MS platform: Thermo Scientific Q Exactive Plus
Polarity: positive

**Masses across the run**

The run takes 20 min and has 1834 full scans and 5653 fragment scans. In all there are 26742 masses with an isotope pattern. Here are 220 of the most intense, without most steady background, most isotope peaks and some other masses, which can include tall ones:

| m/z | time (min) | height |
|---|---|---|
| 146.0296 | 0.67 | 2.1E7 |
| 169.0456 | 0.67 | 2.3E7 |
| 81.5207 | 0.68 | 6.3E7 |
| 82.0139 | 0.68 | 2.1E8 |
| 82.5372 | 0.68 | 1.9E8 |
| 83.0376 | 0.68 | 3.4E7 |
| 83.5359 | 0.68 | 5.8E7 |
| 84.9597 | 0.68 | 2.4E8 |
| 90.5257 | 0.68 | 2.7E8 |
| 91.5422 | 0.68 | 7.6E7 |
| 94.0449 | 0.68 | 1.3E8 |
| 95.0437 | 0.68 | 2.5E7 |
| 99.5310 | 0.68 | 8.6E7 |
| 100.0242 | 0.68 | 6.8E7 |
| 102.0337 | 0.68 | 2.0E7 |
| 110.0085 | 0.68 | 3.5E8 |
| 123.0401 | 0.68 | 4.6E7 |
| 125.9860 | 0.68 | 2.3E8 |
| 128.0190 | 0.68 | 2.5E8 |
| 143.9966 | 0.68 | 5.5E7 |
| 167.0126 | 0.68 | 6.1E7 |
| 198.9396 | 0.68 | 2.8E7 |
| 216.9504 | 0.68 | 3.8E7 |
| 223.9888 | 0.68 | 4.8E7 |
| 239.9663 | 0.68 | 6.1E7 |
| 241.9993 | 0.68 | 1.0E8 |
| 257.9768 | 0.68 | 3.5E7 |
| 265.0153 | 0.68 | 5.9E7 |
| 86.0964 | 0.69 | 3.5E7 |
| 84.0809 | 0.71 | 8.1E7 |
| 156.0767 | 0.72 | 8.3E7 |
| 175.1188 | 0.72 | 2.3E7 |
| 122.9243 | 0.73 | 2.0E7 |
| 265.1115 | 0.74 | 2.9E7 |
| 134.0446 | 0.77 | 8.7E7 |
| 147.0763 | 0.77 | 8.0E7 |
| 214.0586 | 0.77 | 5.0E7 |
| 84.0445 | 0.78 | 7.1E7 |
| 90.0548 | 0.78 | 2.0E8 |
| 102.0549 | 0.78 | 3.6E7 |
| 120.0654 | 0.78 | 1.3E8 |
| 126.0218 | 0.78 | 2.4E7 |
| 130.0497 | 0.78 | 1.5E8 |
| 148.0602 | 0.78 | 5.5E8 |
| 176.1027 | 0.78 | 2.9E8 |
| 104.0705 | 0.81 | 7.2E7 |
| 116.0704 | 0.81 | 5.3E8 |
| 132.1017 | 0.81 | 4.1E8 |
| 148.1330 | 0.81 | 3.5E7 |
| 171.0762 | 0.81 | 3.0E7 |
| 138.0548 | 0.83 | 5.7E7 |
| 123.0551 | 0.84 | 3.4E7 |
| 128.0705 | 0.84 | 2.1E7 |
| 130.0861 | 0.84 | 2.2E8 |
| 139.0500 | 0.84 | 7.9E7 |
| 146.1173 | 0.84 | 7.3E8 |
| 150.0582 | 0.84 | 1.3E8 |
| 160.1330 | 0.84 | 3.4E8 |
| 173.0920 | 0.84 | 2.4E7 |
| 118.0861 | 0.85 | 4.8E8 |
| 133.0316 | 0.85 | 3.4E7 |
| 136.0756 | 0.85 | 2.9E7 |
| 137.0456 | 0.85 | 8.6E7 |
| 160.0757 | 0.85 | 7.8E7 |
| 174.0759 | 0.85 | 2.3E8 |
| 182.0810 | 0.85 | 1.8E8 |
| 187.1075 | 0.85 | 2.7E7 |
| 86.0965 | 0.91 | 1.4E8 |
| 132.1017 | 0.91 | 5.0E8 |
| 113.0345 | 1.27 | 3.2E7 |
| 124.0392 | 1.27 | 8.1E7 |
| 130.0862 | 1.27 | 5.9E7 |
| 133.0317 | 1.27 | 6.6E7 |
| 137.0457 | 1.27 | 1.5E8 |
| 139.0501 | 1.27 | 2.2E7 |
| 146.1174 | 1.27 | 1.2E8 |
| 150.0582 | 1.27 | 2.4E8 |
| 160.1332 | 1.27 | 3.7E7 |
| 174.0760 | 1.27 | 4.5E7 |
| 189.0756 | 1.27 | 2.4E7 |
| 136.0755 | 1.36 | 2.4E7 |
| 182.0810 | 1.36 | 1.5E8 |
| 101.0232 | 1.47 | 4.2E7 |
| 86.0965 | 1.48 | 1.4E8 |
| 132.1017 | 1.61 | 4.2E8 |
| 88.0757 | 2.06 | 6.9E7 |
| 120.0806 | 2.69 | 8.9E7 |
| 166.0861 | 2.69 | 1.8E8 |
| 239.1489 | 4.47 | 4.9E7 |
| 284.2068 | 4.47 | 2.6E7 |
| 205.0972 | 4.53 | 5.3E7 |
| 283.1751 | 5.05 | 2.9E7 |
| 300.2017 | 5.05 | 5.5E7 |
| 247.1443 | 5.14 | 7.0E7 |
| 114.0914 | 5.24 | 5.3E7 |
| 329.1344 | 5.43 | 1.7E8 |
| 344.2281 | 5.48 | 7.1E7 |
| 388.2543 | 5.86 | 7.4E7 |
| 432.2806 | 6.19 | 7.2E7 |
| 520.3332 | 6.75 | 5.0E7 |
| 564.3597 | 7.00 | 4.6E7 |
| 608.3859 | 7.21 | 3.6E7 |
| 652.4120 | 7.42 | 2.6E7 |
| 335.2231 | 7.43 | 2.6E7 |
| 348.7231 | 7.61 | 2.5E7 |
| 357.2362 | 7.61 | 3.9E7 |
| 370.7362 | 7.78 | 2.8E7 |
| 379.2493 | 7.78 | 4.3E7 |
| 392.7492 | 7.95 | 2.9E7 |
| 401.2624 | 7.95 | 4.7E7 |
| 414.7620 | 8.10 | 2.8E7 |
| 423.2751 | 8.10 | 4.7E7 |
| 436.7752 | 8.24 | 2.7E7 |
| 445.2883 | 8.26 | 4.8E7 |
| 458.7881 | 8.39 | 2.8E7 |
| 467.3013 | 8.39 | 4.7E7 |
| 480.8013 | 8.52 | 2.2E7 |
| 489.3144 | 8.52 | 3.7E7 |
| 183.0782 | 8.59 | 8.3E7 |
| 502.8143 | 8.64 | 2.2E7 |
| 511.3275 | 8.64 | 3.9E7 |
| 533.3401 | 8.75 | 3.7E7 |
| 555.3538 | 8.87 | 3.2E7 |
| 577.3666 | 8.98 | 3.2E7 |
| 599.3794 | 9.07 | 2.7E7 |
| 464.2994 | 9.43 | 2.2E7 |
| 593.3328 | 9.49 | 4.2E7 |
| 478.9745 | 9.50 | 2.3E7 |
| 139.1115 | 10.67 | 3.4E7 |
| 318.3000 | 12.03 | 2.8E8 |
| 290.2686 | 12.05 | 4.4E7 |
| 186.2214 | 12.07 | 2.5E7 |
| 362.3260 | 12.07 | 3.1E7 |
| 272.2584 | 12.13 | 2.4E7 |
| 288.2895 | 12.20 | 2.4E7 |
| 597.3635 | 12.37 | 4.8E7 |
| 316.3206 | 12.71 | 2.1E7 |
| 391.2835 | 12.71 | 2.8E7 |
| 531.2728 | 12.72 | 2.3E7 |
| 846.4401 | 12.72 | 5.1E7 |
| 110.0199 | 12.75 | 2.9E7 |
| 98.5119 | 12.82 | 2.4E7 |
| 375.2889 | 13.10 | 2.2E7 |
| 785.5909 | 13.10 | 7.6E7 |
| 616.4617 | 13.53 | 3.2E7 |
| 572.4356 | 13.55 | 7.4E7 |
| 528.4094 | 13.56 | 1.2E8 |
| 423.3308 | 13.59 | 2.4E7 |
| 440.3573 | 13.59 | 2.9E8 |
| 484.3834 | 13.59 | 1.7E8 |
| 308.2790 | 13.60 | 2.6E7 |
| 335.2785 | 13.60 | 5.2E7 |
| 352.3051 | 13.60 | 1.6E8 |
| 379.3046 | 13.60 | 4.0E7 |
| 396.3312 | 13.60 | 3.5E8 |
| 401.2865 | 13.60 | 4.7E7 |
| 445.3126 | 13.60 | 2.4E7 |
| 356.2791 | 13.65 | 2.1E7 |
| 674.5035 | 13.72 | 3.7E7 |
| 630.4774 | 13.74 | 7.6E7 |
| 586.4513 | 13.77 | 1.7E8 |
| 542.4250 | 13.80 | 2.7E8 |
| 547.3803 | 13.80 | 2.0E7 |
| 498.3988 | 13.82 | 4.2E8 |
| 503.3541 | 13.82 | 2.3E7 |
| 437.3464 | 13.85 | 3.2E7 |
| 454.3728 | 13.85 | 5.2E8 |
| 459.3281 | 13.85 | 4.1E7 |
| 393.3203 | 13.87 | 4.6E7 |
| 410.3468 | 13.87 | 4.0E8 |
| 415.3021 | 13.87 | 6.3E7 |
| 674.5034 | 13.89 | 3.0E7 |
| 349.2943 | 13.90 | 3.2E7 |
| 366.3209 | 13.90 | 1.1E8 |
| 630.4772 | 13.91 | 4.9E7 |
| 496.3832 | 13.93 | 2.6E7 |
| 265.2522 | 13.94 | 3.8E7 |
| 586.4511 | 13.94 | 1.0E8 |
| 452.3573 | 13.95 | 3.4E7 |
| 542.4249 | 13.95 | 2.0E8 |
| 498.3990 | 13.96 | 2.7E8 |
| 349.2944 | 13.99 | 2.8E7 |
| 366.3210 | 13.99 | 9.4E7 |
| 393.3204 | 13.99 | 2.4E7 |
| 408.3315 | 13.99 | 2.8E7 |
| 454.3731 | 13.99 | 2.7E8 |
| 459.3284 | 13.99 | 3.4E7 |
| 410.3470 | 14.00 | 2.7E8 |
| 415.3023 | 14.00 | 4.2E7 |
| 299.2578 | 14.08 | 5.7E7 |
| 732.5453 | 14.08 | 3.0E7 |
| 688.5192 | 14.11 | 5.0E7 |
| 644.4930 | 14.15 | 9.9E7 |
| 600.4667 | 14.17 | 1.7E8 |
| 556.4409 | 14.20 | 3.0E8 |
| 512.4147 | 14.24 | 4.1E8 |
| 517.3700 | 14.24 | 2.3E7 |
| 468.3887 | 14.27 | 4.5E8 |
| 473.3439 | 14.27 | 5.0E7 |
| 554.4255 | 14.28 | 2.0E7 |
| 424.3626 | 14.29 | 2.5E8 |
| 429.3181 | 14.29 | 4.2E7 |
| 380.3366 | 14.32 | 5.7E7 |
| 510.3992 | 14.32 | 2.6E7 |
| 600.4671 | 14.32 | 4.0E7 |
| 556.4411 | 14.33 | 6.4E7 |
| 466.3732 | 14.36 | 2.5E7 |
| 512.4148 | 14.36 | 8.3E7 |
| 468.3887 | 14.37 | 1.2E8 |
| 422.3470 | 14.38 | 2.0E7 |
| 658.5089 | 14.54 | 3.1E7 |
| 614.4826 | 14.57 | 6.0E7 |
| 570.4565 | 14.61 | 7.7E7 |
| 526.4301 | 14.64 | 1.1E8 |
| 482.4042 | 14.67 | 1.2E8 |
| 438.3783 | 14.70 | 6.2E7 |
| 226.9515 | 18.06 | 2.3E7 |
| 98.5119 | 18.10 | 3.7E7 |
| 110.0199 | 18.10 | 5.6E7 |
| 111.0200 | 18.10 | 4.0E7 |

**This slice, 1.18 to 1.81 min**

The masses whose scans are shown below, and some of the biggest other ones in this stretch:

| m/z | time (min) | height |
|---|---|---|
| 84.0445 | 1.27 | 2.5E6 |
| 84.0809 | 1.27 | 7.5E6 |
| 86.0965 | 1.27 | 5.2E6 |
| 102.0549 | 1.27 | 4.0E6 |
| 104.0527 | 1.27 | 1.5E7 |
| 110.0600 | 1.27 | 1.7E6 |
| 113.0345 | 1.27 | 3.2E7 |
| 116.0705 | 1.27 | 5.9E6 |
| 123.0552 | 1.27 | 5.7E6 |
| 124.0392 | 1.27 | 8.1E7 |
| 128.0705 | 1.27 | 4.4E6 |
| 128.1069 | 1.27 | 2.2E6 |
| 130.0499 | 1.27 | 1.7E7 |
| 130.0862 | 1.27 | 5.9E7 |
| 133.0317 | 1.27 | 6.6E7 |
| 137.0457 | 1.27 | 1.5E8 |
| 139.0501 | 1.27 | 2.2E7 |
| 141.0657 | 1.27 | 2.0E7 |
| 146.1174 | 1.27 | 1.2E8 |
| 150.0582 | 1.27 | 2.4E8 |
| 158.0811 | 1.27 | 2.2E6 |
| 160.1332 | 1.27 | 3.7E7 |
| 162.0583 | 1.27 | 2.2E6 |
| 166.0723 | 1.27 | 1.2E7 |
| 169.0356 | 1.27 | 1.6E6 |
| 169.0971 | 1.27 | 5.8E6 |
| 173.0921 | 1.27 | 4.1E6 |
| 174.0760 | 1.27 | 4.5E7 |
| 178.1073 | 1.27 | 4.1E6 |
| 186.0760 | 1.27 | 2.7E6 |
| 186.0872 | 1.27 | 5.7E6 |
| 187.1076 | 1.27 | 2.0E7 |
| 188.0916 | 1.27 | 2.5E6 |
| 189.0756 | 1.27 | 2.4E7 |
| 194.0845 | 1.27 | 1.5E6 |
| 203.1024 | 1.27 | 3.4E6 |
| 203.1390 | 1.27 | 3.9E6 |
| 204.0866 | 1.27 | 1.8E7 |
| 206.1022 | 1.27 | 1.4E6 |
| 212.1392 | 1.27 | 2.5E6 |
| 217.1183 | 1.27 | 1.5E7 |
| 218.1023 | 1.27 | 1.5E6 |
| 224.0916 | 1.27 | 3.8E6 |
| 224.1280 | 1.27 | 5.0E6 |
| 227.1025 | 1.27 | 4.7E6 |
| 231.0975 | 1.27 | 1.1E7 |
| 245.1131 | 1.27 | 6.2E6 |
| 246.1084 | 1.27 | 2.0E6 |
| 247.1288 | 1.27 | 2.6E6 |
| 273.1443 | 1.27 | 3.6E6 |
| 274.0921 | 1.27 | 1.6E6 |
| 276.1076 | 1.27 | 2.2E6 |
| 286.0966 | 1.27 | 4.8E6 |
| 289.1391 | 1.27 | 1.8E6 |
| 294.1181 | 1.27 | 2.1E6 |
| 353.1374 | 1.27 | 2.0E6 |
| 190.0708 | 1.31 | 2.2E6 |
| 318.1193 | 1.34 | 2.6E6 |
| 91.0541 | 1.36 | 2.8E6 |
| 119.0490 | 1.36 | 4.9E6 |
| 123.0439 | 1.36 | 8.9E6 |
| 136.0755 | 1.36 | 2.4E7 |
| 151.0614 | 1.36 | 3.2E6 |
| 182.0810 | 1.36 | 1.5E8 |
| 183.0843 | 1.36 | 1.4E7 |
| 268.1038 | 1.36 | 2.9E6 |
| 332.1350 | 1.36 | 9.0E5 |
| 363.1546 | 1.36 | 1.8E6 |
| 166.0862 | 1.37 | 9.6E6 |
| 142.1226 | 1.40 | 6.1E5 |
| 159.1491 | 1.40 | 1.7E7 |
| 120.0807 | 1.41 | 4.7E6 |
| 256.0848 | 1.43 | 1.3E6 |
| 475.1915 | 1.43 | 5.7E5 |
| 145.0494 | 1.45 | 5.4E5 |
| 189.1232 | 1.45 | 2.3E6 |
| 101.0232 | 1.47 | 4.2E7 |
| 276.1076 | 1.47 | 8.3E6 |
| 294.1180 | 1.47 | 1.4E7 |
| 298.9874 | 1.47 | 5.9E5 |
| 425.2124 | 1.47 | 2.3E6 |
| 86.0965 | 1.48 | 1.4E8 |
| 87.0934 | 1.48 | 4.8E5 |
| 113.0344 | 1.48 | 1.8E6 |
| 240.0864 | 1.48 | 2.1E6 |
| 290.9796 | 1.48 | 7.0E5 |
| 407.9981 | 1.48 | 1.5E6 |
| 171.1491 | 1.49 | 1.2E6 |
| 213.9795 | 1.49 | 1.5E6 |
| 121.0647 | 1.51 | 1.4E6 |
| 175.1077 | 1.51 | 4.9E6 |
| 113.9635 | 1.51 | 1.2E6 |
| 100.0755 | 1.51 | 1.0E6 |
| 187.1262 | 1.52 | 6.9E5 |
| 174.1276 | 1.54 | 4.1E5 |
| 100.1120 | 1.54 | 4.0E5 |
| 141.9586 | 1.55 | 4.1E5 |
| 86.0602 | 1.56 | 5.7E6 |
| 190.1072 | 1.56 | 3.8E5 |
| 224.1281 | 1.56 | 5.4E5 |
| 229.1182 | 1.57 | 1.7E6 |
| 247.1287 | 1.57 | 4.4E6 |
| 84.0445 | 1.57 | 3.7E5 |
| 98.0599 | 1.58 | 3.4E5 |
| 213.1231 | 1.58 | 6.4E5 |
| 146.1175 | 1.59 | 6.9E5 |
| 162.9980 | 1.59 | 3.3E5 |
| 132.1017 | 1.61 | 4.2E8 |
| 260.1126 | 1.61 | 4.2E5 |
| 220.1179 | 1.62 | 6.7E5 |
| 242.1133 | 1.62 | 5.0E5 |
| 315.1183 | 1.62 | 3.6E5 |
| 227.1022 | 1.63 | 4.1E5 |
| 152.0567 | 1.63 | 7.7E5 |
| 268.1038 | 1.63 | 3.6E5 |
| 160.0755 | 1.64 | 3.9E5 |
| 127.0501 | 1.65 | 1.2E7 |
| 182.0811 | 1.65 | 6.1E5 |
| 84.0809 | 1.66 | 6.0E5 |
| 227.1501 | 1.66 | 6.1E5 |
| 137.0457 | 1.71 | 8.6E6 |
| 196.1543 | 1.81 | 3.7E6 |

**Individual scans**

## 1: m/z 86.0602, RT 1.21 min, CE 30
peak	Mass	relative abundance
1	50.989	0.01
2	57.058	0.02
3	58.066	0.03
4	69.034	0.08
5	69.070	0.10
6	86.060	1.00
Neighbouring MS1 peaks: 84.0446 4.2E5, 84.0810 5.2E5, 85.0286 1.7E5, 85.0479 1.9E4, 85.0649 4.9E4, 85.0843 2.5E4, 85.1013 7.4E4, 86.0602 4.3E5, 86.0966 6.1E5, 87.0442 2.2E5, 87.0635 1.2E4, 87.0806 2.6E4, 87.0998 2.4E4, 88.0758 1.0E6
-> C4H8NO+; most likely C4H7NO as [M+H]+. No structure assigned. (p = 0.94) The spectrum may be mixed.
Chance of each structure: 0.12 2-Pyrrolidinone, OC1=NCCC1 as [M+H]+ | 0.04 gamma-Aminobutyric acid, NCCCC(=O)O as [M+H-H2O]+ | 0.84 something else
Peaks: 86.060 precursor | 69.034 C4H5O+ | 58.066 C3H8N+

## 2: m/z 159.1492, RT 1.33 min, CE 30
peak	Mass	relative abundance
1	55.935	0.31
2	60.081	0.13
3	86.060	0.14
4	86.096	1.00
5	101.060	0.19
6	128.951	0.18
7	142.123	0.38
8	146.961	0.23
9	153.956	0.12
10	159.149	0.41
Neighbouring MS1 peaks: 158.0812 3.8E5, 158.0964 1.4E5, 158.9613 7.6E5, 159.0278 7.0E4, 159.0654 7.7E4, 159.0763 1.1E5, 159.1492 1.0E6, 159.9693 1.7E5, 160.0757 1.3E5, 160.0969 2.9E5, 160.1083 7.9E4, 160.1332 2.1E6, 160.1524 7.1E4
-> Likely C3:0 Cadaverine, CCC(=O)NCCCCCN (C8H18N2O, [M+H]+). (p = 0.82) The spectrum may be mixed.
Chance of each structure for C8H18N2O [M+H]+: 0.82 C3:0 Cadaverine, CCC(=O)NCCCCCN | 0.18 something else
Peaks: 159.149 precursor | 142.123 C8H16NO+ | 86.096 C5H12N+ (*CCCCCN) | 86.060 C4H8NO+ (*CNC(=O)CC) | 60.081 C3H10N+

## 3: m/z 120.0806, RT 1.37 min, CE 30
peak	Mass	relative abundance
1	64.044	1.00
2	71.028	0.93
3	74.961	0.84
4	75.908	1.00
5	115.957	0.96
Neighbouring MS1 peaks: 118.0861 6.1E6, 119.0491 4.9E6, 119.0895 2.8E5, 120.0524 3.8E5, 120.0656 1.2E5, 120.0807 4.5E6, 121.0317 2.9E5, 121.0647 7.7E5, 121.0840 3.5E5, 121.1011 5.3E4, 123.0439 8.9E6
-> Ion formula probably C8H10N+. Some main peaks are unassigned, so the spectrum may be mixed.

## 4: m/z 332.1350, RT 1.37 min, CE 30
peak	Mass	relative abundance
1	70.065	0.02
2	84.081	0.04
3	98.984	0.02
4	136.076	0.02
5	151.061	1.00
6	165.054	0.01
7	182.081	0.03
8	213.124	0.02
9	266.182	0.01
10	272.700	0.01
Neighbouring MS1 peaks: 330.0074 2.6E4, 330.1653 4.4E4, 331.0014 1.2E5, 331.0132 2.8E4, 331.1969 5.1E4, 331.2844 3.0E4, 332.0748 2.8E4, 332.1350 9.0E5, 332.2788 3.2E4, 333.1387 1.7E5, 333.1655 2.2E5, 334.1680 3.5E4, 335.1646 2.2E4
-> By mass alone: 151.061 C6H7N4O+. Candidate ion formulas, none certain: C15H18N5O4+, score 0.86. Top candidate: [M+H]+ of C15H17N5O4. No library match.

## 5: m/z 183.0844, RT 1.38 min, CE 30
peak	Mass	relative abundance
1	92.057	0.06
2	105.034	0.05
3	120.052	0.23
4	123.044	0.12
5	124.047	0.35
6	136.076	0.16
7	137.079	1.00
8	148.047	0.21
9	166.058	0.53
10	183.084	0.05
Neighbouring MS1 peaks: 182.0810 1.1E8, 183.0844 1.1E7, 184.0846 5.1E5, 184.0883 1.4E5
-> The ion is C9H12NO3+. What was isolated is the M+1 isotope of that ion.

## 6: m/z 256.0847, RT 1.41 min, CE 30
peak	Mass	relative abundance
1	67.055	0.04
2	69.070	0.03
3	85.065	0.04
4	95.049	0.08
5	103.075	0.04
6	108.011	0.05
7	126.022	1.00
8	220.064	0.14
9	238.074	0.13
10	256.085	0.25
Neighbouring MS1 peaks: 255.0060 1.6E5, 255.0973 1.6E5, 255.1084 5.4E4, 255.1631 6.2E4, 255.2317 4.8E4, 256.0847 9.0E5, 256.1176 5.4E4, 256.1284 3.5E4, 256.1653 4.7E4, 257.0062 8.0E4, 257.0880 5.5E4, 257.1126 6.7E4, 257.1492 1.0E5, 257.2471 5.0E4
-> Likely CC(C)(CO)C(O)C(=O)NCCS(=O)(=O)O (C8H17NO6S, [M+H]+). (p = 0.73).
Chance of each structure for C8H17NO6S [M+H]+: 0.73 CC(C)(CO)C(O)C(=O)NCCS(=O)(=O)O | 0.27 something else
Peaks: 256.085 precursor | 238.074 C8H16NO5S+ | 220.064 C8H14NO4S+ | 126.022 C2H8NO3S+ | 108.011 C2H6NO2S+ | 103.075 C5H11O2+ (*C(O)C(C)(C)CO) | 95.049 C6H7O+

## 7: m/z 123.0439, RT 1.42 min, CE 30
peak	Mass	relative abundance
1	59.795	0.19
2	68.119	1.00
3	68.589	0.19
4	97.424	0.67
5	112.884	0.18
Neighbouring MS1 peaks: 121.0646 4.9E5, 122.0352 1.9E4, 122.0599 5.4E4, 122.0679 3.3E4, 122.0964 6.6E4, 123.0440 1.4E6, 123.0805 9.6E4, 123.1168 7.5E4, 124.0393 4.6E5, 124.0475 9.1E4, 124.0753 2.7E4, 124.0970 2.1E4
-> The ion is C7H7O2+. Possibly formed in the source. Some main peaks are unassigned, so the spectrum may be mixed.

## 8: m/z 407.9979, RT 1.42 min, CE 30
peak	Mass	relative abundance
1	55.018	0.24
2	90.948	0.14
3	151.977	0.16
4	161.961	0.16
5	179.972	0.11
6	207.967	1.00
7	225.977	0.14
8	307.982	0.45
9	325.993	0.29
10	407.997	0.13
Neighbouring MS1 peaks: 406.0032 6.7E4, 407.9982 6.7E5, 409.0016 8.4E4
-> Likely inorganic or metal-containing ion. (p = 0.80)

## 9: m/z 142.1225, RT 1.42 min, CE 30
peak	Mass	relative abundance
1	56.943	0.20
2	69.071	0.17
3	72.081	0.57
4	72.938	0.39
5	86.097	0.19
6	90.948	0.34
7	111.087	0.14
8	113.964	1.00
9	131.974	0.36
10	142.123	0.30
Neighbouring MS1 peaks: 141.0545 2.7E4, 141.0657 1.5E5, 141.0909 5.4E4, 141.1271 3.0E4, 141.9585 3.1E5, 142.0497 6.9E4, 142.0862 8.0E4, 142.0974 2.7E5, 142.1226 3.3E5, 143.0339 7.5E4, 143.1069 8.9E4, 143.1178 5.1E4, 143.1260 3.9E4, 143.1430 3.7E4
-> Appears at about the same time as scan 2, and the two masses fit one molecule, C8H18N2O, as [M+H]+ there and [M+H-NH3]+ here. So this ion is probably C8H16NO+.

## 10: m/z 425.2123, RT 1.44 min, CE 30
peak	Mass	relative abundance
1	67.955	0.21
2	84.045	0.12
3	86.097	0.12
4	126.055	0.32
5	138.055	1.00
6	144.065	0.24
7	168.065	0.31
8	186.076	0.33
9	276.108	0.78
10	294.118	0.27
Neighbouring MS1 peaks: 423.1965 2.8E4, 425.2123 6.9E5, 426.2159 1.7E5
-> By mass alone: 168.065 C8H10NO3+, 144.065 C6H10NO3+, 138.055 C7H8NO2+, 126.055 C6H8NO2+, 86.097 C5H12N+, 84.045 C4H6NO+. No confident formula. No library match.

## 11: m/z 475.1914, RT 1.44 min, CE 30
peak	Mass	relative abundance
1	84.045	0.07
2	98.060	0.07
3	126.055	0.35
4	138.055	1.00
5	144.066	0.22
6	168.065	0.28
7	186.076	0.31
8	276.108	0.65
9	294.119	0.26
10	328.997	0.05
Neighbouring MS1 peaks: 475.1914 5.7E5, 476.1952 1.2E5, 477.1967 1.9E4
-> Candidate ion formulas, none certain: C20H31N2O11+, score 0.81. Assuming C20H31N2O11+: peaks explained: 294.119 C11H20NO8+, 276.108 C11H18NO7+, 186.076 C8H12NO4+, 168.065 C8H10NO3+, 144.066 C6H10NO3+, 138.055 C7H8NO2+, 126.055 C6H8NO2+, 98.060 C5H8NO+, 84.045 C4H6NO+. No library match.

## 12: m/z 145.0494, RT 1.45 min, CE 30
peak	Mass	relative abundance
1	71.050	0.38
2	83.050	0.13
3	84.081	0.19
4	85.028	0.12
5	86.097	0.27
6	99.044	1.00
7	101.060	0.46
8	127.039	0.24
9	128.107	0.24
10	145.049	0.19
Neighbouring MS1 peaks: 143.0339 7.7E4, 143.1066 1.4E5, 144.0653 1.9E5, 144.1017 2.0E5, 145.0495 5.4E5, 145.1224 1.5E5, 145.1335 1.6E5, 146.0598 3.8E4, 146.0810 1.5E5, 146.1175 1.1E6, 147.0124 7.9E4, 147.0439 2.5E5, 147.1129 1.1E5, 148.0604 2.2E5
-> The ion is best explained as C6H9O4+.
Peaks: 145.049 precursor | 127.039 C6H7O3+ | 101.060 C5H9O2+ | 99.044 C5H7O2+ | 85.028 C4H5O2+ | 83.050 C5H7O+ | 71.050 C4H7O+

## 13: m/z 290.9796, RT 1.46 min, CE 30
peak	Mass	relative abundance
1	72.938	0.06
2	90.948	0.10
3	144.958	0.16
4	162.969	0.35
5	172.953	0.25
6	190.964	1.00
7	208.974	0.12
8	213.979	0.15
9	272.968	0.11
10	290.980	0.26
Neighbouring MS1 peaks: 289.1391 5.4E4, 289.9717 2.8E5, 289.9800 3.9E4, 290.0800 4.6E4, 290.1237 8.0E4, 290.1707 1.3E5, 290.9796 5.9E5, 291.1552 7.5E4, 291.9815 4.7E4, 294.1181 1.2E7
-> Likely inorganic or metal-containing ion. (p = 0.80)

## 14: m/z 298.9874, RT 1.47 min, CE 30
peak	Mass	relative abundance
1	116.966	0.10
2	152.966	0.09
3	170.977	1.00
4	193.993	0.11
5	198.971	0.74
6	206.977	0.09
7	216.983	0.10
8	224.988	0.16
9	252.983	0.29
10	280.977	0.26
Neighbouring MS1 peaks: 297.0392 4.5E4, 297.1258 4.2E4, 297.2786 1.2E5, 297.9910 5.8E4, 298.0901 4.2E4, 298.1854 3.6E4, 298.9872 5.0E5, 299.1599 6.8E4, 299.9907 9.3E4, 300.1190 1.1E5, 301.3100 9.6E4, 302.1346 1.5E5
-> Likely inorganic or metal-containing ion. (p = 0.80)

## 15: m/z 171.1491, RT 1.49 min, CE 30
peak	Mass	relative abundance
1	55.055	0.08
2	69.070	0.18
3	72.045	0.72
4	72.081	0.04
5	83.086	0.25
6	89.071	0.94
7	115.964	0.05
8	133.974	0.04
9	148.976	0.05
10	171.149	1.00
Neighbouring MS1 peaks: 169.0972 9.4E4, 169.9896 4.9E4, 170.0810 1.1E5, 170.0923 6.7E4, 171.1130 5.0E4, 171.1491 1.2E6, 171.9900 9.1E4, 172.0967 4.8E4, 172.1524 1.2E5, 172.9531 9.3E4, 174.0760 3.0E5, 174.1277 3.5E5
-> C9H19N2O+; most likely C9H18N2O as [M+H]+. No structure assigned. (p = 0.88).
Chance of each structure for C9H18N2O [M+H]+: 0.27 3-Cyclohexyl-1,1-dimethylurea, CN(C)C(=O)NC1CCCCC1 | 0.73 something else
Peaks: 171.149 precursor | 89.071 C3H9N2O+ | 83.086 C6H11+ | 72.081 C4H10N+ | 72.045 C3H6NO+ | 69.070 C5H9+ | 55.055 C4H7+

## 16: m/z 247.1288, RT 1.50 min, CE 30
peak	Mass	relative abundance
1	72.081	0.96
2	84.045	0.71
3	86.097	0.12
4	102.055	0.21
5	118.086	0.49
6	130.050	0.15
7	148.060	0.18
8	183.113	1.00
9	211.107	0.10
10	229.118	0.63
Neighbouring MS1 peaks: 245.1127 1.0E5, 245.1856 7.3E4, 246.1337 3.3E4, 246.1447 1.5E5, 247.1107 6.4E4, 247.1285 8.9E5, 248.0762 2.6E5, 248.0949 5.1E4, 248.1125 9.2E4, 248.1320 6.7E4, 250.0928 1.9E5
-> Tentatively H-glu-val-oh, CC(C)C(NC(=O)C(N)CCC(=O)O)C(=O)O or a related isomer (C10H18N2O5, [M+H]+). (p = 0.65).
Peaks: 229.118 C10H17N2O4+ | 211.107 C10H15N2O3+ | 183.113 C9H15N2O2+ | 148.060 C5H10NO4+ | 130.050 C5H8NO3+ | 118.086 C5H12NO2+ | 102.055 C4H8NO2+ | 86.097 C5H12N+ | 84.045 C4H6NO+ | 72.081 C4H10N+

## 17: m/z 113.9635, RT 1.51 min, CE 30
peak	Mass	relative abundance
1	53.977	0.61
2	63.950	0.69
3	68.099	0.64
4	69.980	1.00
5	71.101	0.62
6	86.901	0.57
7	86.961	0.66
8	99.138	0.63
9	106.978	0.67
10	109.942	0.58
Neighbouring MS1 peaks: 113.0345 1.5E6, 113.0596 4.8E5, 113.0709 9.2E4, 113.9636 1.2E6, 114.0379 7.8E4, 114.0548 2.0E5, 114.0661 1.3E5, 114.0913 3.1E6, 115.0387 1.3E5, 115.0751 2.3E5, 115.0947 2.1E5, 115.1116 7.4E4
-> Likely inorganic or metal-containing ion. (p = 0.65) The spectrum may be mixed.

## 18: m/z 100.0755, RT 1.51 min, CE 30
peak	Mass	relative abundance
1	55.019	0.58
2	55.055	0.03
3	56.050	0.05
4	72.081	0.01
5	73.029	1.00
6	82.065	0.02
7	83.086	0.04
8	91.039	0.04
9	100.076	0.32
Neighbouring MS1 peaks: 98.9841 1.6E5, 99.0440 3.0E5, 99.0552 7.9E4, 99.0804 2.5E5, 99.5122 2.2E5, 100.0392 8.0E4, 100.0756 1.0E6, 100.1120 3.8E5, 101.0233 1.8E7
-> The ion is C5H10NO+. Some main peaks are unassigned, so the spectrum may be mixed.

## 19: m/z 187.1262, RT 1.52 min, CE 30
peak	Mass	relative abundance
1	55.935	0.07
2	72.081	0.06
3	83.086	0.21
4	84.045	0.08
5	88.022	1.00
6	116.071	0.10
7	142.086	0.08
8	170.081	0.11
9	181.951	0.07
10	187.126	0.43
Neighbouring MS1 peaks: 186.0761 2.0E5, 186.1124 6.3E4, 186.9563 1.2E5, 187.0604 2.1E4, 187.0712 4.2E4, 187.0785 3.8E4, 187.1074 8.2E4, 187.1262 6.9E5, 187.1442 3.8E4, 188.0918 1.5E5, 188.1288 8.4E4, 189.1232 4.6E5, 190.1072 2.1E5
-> Tentatively 3-cyclohexyl-1,1-dimethylthiourea, CN(C)C(=S)NC1CCCCC1 or a related isomer (C9H18N2S, [M+H]+). (p = 0.52).
Chance of each structure for C9H18N2S [M+H]+: 0.34 3-cyclohexyl-1,1-dimethylthiourea, CN(C)C(=S)NC1CCCCC1 | 0.66 something else
Peaks: 187.126 precursor | 88.022 C3H6NS+ | 83.086 C6H11+ | 72.081 C4H10N+

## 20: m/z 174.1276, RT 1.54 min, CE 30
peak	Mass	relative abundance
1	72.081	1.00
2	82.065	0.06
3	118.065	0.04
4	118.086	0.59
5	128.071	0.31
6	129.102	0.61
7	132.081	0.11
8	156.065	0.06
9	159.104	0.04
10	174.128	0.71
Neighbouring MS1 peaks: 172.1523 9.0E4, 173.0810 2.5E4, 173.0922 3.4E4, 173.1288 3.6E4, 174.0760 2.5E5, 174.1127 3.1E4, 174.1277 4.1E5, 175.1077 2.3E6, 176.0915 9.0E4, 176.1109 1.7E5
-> The ion is C12H16N+.

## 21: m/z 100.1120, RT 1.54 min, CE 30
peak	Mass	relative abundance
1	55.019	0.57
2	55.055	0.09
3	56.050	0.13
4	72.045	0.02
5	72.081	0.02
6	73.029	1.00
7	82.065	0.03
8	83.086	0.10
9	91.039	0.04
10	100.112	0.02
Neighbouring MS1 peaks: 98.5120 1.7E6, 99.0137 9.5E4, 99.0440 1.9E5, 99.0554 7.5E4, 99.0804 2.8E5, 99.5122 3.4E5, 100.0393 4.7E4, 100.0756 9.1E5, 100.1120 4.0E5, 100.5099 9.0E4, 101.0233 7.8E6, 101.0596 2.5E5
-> The ion is C6H14N+. Possibly formed in the source. Some main peaks are unassigned, so the spectrum may be mixed. The spectrum may be mixed.

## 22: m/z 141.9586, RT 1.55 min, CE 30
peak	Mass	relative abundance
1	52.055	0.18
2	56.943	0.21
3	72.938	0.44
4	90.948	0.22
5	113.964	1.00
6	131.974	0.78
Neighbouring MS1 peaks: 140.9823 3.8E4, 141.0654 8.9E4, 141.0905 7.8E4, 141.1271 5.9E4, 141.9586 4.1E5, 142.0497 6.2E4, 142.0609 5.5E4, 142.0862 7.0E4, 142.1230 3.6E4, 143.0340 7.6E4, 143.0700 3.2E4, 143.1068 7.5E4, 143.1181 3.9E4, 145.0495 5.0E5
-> Likely inorganic or metal-containing ion. (p = 0.80)

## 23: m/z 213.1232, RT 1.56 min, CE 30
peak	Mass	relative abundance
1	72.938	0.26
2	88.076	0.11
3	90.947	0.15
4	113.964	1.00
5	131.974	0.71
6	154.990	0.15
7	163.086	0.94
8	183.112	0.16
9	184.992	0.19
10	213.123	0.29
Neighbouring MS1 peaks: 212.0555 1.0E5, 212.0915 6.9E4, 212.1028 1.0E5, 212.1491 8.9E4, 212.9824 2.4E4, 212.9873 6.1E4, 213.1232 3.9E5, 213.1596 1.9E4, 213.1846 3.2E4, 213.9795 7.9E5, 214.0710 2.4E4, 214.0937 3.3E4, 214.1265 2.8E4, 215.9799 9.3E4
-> The ion is C10H17N2O3+. This scan alone may not settle the call. Some main peaks are unassigned, so the spectrum may be mixed.

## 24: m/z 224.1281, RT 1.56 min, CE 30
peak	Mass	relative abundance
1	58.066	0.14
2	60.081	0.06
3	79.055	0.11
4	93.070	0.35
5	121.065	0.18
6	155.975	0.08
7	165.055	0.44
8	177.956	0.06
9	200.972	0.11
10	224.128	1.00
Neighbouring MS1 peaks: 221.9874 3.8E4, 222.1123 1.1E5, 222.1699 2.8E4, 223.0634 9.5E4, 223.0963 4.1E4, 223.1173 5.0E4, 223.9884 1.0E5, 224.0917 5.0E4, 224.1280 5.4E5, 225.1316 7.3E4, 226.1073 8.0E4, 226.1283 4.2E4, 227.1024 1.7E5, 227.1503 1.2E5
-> The ion is C12H18NO3+. (p = 1.00).
Peaks: 224.128 precursor | 165.055 C9H9O3+ | 121.065 C8H9O+ | 93.070 C7H9+ | 79.055 C6H7+ | 60.081 C3H10N+ | 58.066 C3H8N+

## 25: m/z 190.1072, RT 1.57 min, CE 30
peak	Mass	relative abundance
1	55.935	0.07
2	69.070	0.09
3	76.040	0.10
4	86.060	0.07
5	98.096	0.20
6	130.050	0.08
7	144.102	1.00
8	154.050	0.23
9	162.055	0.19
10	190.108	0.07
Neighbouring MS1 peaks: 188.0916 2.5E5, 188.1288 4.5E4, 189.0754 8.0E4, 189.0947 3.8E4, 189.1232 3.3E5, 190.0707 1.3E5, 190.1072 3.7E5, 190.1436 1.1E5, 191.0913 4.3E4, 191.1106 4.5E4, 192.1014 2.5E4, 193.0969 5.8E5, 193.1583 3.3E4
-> The ion is C8H16NO4+. This scan alone may not settle the call. (p = 0.98).
Peaks: 190.108 precursor | 144.102 C7H14NO2+ | 130.050 C5H8NO3+ | 98.096 C6H12N+ | 86.060 C4H8NO+ | 76.040 C2H6NO2+ | 69.070 C5H9+

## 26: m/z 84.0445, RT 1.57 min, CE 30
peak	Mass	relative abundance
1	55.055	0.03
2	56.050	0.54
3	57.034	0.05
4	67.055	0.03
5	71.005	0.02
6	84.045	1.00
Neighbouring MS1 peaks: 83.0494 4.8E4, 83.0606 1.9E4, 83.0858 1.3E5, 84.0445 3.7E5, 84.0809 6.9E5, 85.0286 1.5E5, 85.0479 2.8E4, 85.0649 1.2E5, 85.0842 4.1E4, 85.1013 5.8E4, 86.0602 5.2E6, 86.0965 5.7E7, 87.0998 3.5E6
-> C4H6NO+; most likely C4H5NO as [M+H]+. No structure assigned. This scan alone may not settle the call. (p = 0.75) The spectrum may be mixed.
Peaks: 84.045 precursor | 57.034 C3H5O+ | 56.050 C3H6N+

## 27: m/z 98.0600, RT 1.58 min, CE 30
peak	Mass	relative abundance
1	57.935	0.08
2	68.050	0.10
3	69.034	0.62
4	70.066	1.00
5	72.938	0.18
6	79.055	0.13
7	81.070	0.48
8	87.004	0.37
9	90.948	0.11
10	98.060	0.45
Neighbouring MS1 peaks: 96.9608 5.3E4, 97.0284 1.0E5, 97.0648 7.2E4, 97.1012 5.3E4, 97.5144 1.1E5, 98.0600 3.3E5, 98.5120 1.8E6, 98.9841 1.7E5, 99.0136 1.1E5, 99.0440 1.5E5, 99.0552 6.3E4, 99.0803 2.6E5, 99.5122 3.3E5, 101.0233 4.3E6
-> The ion is C5H8NO+. (p = 0.94).
Peaks: 98.060 precursor | 70.066 C4H8N+ | 69.034 C4H5O+ | 68.050 C4H6N+

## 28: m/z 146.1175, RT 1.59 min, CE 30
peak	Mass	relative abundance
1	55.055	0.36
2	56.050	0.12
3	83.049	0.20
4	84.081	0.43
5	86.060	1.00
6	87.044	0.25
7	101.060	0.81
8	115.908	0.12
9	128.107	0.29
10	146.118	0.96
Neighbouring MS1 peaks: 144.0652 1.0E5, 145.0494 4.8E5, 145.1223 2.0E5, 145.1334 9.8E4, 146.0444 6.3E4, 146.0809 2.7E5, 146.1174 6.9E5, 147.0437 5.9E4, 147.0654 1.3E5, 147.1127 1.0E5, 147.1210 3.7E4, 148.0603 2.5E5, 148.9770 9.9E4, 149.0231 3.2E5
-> The ion is C7H16NO2+. (p = 1.00).
Peaks: 146.118 precursor | 128.107 C7H14NO+ | 101.060 C5H9O2+ | 87.044 C4H7O2+ | 86.060 C4H8NO+ | 84.081 C5H10N+ | 83.049 C5H7O+ | 56.050 C3H6N+ | 55.055 C4H7+

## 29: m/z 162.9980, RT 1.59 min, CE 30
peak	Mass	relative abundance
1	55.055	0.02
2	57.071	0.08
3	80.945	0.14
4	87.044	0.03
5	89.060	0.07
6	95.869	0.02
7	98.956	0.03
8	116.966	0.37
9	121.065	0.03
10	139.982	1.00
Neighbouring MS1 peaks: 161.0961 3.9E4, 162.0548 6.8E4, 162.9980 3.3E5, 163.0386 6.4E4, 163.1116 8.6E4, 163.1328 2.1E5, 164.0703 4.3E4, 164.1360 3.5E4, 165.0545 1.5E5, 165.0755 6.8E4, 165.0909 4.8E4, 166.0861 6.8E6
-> Likely inorganic or metal-containing ion. (p = 0.80) The spectrum may be mixed.

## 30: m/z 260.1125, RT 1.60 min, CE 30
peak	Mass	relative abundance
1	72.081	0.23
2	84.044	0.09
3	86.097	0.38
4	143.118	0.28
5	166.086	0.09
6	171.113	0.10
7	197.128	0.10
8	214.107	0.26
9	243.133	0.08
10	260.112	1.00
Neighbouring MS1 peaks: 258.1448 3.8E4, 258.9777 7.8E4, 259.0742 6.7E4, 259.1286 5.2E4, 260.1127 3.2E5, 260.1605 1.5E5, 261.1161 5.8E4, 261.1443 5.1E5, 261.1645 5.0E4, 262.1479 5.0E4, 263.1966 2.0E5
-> Ion formula probably C11H18NO6+. (p = 0.80).
Peaks: 260.112 precursor | 214.107 C10H16NO4+ | 166.086 C9H12NO2+ | 86.097 C5H12N+ | 84.044 C4H6NO+ | 72.081 C4H10N+

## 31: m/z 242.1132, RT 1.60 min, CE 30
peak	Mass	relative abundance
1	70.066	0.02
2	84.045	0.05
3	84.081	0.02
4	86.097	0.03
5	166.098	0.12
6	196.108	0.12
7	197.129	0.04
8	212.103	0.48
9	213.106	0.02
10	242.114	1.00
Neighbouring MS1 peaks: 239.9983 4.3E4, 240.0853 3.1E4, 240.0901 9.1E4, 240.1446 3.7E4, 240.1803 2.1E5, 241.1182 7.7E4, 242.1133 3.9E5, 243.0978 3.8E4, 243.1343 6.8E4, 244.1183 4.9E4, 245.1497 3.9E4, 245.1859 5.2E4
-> C10H16N3O4+; most likely C10H15N3O4 as [M+H]+. No structure assigned. (p = 0.73).
Peaks: 242.114 precursor | 212.103 C9H14N3O3+ | 196.108 C9H14N3O2+ | 166.098 C8H12N3O+ | 86.097 C5H12N+ | 84.081 C5H10N+ | 84.045 C4H6NO+ | 70.066 C4H8N+

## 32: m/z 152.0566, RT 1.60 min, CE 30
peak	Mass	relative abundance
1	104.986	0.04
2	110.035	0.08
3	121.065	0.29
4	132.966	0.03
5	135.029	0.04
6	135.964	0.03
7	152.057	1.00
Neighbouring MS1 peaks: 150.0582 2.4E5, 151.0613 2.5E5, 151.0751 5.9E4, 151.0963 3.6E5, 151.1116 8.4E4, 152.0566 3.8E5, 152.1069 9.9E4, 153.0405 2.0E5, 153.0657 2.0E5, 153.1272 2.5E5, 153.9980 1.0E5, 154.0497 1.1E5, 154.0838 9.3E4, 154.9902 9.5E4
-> The ion is C5H6N5O+.

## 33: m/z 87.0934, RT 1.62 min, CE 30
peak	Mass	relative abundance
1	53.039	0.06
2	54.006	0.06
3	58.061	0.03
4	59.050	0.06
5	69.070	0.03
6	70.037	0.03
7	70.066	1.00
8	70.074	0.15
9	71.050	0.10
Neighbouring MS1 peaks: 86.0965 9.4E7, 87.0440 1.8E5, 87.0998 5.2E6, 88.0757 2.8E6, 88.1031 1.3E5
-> By mass alone: 70.066 C4H8N+. Often a marker: 70.066 (proline immonium); isomers are possible. No confident formula. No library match. The spectrum may be mixed.

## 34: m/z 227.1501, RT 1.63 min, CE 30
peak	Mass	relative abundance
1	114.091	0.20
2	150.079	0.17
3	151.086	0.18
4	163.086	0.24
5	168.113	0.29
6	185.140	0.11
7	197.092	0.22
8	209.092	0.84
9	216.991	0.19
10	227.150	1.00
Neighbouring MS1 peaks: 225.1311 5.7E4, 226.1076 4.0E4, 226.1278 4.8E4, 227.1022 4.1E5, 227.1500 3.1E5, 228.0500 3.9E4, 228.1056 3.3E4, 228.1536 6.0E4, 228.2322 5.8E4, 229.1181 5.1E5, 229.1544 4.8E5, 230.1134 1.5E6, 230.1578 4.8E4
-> Ion formula probably C10H19N4O2+. The call may need more than this one scan. (p = 0.79) The spectrum may be mixed.
Peaks: 227.150 precursor | 185.140 C8H17N4O+ | 168.113 C8H14N3O+ | 163.086 C9H11N2O+ | 151.086 C8H11N2O+ | 150.079 C8H10N2O+• | 114.091 C6H12NO+

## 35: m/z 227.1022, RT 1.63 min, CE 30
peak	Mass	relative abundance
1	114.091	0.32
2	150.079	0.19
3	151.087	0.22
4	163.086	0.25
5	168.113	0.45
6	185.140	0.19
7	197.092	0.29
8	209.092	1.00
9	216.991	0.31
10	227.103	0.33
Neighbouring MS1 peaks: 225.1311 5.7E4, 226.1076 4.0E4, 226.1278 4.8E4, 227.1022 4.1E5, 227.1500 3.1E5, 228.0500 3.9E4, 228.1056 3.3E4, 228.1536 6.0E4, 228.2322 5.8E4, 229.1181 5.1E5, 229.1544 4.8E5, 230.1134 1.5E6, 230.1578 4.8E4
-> Ion formula probably C10H15N2O4+. (p = 0.87).
Peaks: 227.103 precursor | 209.092 C10H13N2O3+ | 197.092 C9H13N2O3+ | 163.086 C9H11N2O+ | 151.087 C8H11N2O+ | 150.079 C8H10N2O+• | 114.091 C6H12NO+

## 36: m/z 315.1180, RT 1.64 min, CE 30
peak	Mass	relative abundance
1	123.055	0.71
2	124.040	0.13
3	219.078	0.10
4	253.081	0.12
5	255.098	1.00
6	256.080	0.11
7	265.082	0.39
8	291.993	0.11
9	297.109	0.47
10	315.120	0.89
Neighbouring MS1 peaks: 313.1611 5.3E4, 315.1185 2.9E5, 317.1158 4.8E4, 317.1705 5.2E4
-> Ion formula probably C13H19N2O7+. (p = 0.59).
Peaks: 315.120 precursor | 297.109 C13H17N2O6+ | 265.082 C12H13N2O5+ | 256.080 C11H14NO6+ | 255.098 C11H15N2O5+ | 253.081 C11H13N2O5+ | 124.040 C6H6NO2+ | 123.055 C6H7N2O+

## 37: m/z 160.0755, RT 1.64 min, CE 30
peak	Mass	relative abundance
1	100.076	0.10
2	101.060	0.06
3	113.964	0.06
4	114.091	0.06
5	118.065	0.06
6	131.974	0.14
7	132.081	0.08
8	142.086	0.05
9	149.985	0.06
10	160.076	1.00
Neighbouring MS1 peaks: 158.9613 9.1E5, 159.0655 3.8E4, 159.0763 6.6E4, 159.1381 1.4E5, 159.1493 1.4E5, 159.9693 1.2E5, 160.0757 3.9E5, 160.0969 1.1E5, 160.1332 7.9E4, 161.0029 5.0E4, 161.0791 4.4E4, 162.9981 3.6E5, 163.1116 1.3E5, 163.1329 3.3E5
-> Ion formula probably C10H10NO+.

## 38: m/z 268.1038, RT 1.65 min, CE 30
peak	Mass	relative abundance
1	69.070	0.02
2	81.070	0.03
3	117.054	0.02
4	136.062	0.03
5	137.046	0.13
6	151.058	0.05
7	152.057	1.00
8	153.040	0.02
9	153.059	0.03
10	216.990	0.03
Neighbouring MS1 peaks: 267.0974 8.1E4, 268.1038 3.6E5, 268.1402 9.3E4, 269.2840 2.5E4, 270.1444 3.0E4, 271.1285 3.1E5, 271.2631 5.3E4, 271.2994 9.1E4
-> C10H14N5O4+; most likely C10H13N5O4 as [M+H]+. No structure assigned. (p = 0.95).
Chance of each structure for C10H13N5O4 [M+H]+: 0.14 2'-Deoxyguanosine, N=c1nc(O)c2ncn(C3CC(O)C(CO)O3)c2[nH]1 | 0.86 something else
Peaks: 152.057 C5H6N5O+ | 137.046 C5H5N4O+

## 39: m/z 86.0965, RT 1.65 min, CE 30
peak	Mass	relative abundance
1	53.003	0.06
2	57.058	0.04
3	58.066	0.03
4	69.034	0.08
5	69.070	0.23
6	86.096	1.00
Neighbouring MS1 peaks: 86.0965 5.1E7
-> C5H12N+; most likely C5H11N as [M+H]+. No structure assigned. (p = 0.87).
Chance of each structure for C5H11N [M+H]+: 0.20 Piperidine, C1CCNCC1 | 0.10 3-methylbutan-1-imine, CC(C)CC=N | 0.04 2-methylbutan-1-imine, CCC(C)C=N | 0.66 something else
Peaks: 86.096 precursor | 69.070 C5H9+ | 58.066 C3H8N+

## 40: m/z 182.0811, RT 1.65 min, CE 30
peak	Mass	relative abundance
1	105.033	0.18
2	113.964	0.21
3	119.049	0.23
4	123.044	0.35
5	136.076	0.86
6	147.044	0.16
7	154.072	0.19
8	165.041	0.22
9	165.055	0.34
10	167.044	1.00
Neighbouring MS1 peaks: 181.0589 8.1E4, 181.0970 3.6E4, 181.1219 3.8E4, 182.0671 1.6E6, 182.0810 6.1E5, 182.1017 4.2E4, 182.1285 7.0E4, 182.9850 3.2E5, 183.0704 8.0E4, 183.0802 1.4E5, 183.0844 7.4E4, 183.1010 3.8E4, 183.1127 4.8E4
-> The ion is C9H12NO3+. (p = 0.99) The spectrum may be mixed.
Peaks: 165.055 C9H9O3+ | 147.044 C9H7O2+ | 136.076 C8H10NO+ | 123.044 C7H7O2+ | 119.049 C8H7O+ | 105.033 C7H5O+

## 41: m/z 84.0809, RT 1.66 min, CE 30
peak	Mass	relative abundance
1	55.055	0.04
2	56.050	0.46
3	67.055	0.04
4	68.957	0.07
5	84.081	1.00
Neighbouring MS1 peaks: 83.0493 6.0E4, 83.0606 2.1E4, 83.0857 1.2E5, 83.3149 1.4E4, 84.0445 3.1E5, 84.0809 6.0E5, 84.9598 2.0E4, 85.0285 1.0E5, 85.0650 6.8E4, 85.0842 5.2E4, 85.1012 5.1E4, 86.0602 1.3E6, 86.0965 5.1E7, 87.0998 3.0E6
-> The ion is C5H10N+. (p = 1.00).
Chance of each structure: 0.11 Prolinol, OCC1CCCN1 as [M+H-H2O]+ | 0.10 piperidin-3-ol, OC1CCCNC1 as [M+H-H2O]+ | 0.05 Tetrahydropyridine, C1=CNCCC1 as [M+H]+ | 0.74 something else
Peaks: 84.081 precursor | 67.055 C5H7+ | 56.050 C3H6N+ | 55.055 C4H7+

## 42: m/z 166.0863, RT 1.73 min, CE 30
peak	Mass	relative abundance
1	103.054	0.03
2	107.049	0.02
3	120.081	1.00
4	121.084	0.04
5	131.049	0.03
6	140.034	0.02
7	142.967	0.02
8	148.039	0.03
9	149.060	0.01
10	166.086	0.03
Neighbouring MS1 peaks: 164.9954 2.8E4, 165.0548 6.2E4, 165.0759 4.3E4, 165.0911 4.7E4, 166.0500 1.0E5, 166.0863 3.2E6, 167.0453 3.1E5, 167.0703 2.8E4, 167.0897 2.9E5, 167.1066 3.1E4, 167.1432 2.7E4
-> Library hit: Phenylalanine; C9H11NO2; [M+H]+; NC(Cc1ccccc1)C(=O)O.
Peaks: 166.086 precursor | 149.060 C9H9O2+ | 131.049 C9H7O+ | 120.081 C8H10N+ | 107.049 C7H7O+ | 103.054 C8H7+

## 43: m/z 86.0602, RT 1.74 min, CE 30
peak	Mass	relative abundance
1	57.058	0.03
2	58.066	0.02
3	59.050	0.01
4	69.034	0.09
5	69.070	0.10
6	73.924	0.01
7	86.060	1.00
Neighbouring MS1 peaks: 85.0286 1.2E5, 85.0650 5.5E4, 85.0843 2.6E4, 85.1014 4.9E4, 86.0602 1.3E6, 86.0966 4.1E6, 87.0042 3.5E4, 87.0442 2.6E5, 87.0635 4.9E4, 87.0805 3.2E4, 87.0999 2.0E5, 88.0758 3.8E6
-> C4H8NO+; most likely C4H7NO as [M+H]+. No structure assigned. (p = 0.93) The spectrum may be mixed.
Chance of each structure: 0.12 2-Pyrrolidinone, OC1=NCCC1 as [M+H]+ | 0.04 gamma-Aminobutyric acid, NCCCC(=O)O as [M+H-H2O]+ | 0.84 something else
Peaks: 86.060 precursor | 69.034 C4H5O+ | 59.050 C3H7O+ | 58.066 C3H8N+

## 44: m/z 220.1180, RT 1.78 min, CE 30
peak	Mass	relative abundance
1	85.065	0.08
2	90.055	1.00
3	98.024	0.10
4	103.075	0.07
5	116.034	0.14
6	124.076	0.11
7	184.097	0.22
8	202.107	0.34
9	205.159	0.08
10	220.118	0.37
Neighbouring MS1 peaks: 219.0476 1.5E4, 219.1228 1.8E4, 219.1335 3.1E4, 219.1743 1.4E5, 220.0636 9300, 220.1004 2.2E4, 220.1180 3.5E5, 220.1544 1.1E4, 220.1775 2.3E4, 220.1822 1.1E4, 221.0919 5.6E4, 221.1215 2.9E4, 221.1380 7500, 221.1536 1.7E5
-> pantothenic acid, C9H17NO5, [M+H]+, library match (level 2). SMILES CC(C)(CO)C(O)C(=O)NCCC(=O)O Isomers are not excluded.
Peaks: 220.118 precursor | 202.107 C9H16NO4+ | 184.097 C9H14NO3+ | 124.076 C7H10NO+ | 116.034 C4H6NO3+ (*C(=O)NCCC(=O)O) | 103.075 C5H11O2+ (*C(O)C(C)(C)CO) | 98.024 C4H4NO2+ | 90.055 C3H8NO2+ | 85.065 C5H9O+

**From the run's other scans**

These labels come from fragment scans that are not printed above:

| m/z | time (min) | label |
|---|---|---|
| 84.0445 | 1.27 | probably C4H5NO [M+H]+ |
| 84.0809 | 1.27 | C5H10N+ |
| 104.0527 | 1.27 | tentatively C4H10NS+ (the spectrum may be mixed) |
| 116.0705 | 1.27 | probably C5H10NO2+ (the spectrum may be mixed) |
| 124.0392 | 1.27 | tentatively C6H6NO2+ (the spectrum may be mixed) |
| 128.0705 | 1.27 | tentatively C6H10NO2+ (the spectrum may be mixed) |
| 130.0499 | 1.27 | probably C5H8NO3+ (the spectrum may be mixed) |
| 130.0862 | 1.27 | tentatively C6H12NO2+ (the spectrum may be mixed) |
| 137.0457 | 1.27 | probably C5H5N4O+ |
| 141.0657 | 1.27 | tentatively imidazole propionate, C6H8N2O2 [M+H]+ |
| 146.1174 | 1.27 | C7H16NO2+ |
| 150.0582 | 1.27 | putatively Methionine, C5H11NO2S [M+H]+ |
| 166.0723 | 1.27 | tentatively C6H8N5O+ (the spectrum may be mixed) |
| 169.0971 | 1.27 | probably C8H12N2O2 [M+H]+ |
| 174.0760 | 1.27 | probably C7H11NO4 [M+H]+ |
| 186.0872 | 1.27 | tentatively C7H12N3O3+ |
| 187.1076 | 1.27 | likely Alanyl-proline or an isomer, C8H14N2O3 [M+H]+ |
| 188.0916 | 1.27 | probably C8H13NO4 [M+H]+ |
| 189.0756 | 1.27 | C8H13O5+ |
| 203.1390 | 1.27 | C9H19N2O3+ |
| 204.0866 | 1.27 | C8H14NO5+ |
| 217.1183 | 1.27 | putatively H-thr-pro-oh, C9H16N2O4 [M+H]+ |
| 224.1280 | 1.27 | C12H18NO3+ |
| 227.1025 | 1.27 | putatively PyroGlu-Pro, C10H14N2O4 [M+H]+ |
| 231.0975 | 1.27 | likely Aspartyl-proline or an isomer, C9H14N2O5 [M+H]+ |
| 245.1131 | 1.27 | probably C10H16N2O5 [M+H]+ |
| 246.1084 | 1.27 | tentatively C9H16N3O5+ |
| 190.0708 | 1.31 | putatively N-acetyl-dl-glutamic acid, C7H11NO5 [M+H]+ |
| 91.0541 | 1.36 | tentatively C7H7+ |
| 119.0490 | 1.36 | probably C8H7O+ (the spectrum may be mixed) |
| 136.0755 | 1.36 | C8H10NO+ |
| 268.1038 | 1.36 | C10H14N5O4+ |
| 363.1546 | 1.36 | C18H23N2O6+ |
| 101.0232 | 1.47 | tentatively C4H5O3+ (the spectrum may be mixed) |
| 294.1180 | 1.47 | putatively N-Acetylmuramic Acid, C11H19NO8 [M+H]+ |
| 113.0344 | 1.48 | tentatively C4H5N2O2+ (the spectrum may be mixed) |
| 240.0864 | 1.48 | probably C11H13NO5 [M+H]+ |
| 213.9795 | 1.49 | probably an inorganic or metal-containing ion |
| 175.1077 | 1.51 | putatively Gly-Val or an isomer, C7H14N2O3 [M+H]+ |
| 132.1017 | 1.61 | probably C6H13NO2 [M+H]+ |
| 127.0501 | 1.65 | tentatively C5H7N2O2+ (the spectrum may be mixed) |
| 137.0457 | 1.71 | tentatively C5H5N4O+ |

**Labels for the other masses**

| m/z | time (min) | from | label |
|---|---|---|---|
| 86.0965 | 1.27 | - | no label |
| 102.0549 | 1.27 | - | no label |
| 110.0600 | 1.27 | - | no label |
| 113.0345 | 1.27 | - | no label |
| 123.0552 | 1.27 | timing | probably [M+H-H2O]+ of the molecule that gives 141.0657 (tentatively imidazole propionate) |
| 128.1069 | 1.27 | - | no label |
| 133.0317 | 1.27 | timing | probably [M+H-NH3]+ of the molecule that gives 150.0582 (putatively Methionine) |
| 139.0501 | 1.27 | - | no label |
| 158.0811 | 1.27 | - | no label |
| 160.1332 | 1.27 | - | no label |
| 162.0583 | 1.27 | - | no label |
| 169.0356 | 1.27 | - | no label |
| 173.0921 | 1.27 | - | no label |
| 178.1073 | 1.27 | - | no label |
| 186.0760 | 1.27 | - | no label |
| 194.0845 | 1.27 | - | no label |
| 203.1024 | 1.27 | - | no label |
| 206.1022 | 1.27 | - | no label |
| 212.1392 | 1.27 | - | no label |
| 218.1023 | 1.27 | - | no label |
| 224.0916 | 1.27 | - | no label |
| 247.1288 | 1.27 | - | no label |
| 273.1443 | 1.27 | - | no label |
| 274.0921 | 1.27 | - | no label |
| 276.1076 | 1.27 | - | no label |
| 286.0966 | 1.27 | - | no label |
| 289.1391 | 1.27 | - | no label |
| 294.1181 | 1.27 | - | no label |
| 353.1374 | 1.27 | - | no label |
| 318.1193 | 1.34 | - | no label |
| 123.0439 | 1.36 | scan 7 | probably C7H7O2+ (the spectrum may be mixed) |
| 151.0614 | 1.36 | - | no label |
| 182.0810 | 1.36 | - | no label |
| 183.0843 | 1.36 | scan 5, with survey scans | probably an isotope peak of 182.0810 |
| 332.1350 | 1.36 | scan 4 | no label |
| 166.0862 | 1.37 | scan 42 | putatively Phenylalanine, C9H11NO2 [M+H]+ |
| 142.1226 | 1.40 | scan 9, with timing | probably [M+H-NH3]+ of the molecule that gives 159.1491 (likely C3:0 Cadaverine) |
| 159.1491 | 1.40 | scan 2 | likely C3:0 Cadaverine, C8H18N2O [M+H]+ (the spectrum may be mixed) |
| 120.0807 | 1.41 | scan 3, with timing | C8H10N+, probably an in-source fragment of the molecule that gives 166.0862 (putatively Phenylalanine) |
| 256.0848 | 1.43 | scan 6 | likely CC(C)(CO)C(O)C(=O)NCCS(=O)(=O)O, C8H17NO6S [M+H]+ |
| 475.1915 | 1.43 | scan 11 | no label |
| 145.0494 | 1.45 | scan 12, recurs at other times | C6H9O4+ (perhaps background, or a peak's tail) |
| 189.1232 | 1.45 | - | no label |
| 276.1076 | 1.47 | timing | probably [M+H-H2O]+ of the molecule that gives 294.1180 (putatively N-Acetylmuramic Acid) |
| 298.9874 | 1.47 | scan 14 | probably an inorganic or metal-containing ion |
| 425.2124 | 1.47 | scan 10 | no label |
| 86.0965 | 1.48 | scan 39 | probably C5H11N [M+H]+ |
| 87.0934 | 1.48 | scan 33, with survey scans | probably an isotope peak of 86.0965 |
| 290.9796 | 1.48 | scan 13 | probably an inorganic or metal-containing ion |
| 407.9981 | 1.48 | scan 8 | probably an inorganic or metal-containing ion |
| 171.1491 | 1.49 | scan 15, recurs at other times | probably C9H18N2O [M+H]+ (perhaps background, or a peak's tail) |
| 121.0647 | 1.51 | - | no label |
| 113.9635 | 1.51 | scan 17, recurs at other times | probably an inorganic or metal-containing ion (perhaps background, or a peak's tail) |
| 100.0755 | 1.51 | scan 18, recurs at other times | probably C5H10NO+ (the spectrum may be mixed) (perhaps background, or a peak's tail) |
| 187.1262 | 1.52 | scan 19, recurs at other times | tentatively 3-cyclohexyl-1,1-dimethylthiourea or an isomer, C9H18N2S [M+H]+ (perhaps background, or a peak's tail) |
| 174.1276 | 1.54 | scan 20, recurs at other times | probably C12H16N+ (perhaps background, or a peak's tail) |
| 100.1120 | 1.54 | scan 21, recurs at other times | probably C6H14N+ (the spectrum may be mixed) (perhaps background, or a peak's tail) |
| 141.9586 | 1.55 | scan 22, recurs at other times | probably an inorganic or metal-containing ion (perhaps background, or a peak's tail) |
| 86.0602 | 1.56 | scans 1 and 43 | probably C4H7NO [M+H]+ (the spectrum may be mixed) |
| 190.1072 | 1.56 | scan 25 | probably C8H16NO4+ |
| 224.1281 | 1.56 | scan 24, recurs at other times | C12H18NO3+ (perhaps background, or a peak's tail) |
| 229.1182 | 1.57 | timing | probably [M+H-H2O]+ of the molecule that gives 247.1287 (tentatively H-glu-val-oh or an isomer) |
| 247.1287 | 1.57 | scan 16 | tentatively H-glu-val-oh or an isomer, C10H18N2O5 [M+H]+ |
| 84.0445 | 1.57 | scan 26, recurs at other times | probably C4H5NO [M+H]+ (the spectrum may be mixed) (perhaps background, or a peak's tail) |
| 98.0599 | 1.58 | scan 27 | C5H8NO+ |
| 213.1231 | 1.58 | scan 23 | probably C10H17N2O3+ (the spectrum may be mixed) |
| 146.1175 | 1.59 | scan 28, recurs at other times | C7H16NO2+ (perhaps background, or a peak's tail) |
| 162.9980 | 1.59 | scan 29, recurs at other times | probably an inorganic or metal-containing ion (perhaps background, or a peak's tail) |
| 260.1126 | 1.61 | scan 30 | tentatively C11H18NO6+ |
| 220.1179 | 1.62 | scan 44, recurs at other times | putatively pantothenic acid, C9H17NO5 [M+H]+ (perhaps background, or a peak's tail) |
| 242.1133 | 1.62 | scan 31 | probably C10H15N3O4 [M+H]+ |
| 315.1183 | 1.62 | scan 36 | tentatively C13H19N2O7+ |
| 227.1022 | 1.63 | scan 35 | tentatively C10H15N2O4+ |
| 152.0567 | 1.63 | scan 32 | probably C5H6N5O+ |
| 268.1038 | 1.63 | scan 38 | probably C10H13N5O4 [M+H]+ |
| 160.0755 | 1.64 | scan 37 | tentatively C10H10NO+ |
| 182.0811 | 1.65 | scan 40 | C9H12NO3+ (the spectrum may be mixed) |
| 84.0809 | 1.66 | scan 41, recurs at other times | C5H10N+ (perhaps background, or a peak's tail) |
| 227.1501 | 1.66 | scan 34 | tentatively C10H19N4O2+ (the spectrum may be mixed) |
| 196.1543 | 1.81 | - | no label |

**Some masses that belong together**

- At 1.27 min, 2 masses probably come from one molecule, putatively Methionine (C5H11NO2S): 150.0582 [M+H]+ and 133.0317 [M+H-NH3]+.
- At 1.27 min, 2 masses probably come from one molecule, tentatively imidazole propionate (C6H8N2O2): 141.0657 [M+H]+ and 123.0552 [M+H-H2O]+.
- At 1.37 min, 2 masses probably come from one molecule, putatively Phenylalanine (C9H11NO2): 166.0862 [M+H]+ and 120.0807 fragment.
- At 1.40 min, 2 masses probably come from one molecule, likely C3:0 Cadaverine (C8H18N2O): 159.1491 [M+H]+ and 142.1226 [M+H-NH3]+.
- At 1.47 min, 2 masses probably come from one molecule, putatively N-Acetylmuramic Acid (C11H19NO8): 294.1180 [M+H]+ and 276.1076 [M+H-H2O]+.
- At 1.57 min, 2 masses probably come from one molecule, tentatively H-glu-val-oh or an isomer (C10H18N2O5): 247.1287 [M+H]+ and 229.1182 [M+H-H2O]+.